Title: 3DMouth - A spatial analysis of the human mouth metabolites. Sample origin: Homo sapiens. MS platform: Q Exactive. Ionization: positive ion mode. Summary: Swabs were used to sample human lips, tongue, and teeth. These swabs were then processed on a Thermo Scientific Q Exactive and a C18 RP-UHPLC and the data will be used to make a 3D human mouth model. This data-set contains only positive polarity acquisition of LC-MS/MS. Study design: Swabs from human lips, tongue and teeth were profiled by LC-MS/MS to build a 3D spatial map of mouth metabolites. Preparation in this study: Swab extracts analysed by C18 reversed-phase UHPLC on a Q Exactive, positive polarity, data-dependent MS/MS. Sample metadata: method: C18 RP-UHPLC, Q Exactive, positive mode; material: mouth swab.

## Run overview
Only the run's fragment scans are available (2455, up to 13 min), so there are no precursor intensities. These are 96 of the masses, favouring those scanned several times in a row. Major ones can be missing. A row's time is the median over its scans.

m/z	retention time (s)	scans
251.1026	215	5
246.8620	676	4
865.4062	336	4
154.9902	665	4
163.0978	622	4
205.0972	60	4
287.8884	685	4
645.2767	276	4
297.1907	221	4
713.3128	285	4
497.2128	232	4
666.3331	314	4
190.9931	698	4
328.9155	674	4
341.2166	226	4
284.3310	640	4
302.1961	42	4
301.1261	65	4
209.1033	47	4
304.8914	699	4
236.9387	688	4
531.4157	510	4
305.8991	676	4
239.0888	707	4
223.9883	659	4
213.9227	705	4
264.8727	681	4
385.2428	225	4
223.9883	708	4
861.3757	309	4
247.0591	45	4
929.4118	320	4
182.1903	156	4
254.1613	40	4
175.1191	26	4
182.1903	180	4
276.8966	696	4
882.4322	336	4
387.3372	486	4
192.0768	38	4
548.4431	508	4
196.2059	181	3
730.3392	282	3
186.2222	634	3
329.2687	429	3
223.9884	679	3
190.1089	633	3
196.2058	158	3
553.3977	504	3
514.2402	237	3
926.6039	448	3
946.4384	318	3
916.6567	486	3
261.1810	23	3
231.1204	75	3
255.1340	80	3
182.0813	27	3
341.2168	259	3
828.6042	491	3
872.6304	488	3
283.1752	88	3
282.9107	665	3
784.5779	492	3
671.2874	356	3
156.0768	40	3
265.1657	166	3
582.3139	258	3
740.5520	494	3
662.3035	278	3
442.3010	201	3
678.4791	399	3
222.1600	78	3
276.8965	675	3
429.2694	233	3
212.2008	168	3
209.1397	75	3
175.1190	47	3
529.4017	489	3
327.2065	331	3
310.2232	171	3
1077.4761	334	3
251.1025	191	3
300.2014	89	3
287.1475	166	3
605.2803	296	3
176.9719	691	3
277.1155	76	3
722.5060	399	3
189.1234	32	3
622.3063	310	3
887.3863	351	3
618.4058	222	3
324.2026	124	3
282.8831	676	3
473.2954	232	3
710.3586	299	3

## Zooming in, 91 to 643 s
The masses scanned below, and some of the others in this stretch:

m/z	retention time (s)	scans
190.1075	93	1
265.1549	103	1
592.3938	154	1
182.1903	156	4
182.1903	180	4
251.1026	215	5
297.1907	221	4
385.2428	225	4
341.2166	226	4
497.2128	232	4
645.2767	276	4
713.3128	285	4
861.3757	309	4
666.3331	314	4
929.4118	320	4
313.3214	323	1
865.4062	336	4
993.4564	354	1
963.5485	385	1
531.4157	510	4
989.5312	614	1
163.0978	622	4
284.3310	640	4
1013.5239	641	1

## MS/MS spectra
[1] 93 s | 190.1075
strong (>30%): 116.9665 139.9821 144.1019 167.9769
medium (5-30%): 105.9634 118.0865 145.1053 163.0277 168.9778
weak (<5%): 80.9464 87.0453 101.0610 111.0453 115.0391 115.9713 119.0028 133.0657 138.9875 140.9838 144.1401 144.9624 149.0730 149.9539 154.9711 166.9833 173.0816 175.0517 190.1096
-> Composition C8H16NO4+; not identified further. Some main peaks are unassigned, so the spectrum may be mixed.

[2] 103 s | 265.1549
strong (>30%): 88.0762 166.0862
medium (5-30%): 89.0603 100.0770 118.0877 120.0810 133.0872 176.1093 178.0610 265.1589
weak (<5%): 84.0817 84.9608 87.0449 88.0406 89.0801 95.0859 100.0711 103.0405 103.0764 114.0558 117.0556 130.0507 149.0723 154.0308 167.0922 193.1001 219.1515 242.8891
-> Likely formula C14H20N2O3 ([M+H]+, ion C14H21N2O3+). Estimated probability 0.71.

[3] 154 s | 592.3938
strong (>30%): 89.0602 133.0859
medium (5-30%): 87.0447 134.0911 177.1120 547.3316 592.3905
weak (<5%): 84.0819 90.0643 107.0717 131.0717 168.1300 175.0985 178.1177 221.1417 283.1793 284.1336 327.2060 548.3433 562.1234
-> Likely formula C26H54O13 ([M+NH4]+, ion C26H58NO13+). Estimated probability 0.77.
Chance of each structure for C26H54O13 [M+NH4]+: CCOCCOCCOCCOCCOCCOCCOCCOCCOCCOCCOCCOCCO (0.43) | OCCOCCOCCOCCOCCOCCCCOCCOCCOCCOCCOCCOCCO (0.05) | not listed (0.52)

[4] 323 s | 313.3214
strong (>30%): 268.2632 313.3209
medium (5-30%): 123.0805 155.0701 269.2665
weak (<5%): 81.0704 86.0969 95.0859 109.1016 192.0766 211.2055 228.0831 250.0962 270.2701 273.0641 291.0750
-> Fragments: 268.2632 C17H34NO+, 123.0805 C8H11O+. [M+H]+ of C19H40N2O; probably N-[3-(dimethylamino)propyl]tetradecanamide, CCCCCCCCCCCCCC(=O)NCCCN(C)C or a near isomer. Estimated probability 0.80.

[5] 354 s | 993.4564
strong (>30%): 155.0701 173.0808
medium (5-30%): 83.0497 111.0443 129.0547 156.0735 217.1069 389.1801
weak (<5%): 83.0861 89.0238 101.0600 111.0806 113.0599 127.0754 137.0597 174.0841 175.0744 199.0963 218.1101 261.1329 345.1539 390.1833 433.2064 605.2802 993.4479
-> By mass alone: 111.0443 C6H7O2+, 83.0497 C5H7O+.

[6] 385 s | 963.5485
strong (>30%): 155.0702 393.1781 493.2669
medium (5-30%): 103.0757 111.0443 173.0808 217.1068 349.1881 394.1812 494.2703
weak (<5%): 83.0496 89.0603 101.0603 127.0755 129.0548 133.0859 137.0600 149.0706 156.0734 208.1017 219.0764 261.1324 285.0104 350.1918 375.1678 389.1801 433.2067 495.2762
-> By mass alone: 111.0443 C6H7O2+, 103.0757 C5H11O2+.

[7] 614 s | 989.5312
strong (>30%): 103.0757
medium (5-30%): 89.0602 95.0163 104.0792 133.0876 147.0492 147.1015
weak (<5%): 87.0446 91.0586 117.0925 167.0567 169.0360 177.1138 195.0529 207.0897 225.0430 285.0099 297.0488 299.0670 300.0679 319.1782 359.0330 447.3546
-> By mass alone: 103.0757 C5H11O2+, 89.0602 C4H9O2+.

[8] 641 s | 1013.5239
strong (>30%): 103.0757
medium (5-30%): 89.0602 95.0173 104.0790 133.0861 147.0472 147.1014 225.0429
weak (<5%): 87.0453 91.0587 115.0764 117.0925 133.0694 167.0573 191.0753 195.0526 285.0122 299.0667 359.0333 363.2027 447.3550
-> By mass alone: 103.0757 C5H11O2+, 89.0602 C4H9O2+.

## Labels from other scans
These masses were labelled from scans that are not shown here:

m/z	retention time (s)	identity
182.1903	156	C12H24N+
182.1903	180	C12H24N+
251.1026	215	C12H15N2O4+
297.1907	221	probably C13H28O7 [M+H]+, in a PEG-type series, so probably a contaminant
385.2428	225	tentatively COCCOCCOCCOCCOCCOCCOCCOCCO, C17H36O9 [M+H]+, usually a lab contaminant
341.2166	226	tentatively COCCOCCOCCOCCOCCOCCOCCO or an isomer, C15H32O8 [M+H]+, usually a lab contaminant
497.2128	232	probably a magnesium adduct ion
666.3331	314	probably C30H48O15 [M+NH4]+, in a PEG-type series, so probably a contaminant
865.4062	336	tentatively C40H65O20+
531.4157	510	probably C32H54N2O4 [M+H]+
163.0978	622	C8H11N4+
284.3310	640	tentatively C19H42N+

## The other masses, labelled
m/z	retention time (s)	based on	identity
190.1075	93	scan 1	probably C8H16NO4+ (the spectrum may be mixed)
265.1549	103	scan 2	probably C14H20N2O3 [M+H]+
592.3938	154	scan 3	probably C26H54O13 [M+NH4]+
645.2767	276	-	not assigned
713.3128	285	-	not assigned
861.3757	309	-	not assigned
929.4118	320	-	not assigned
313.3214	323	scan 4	likely N-[3-(dimethylamino)propyl]tetradecanamide or an isomer, C19H40N2O [M+H]+, usually a lab contaminant
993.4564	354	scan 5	not assigned
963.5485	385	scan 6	not assigned
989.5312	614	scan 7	not assigned
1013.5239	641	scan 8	not assigned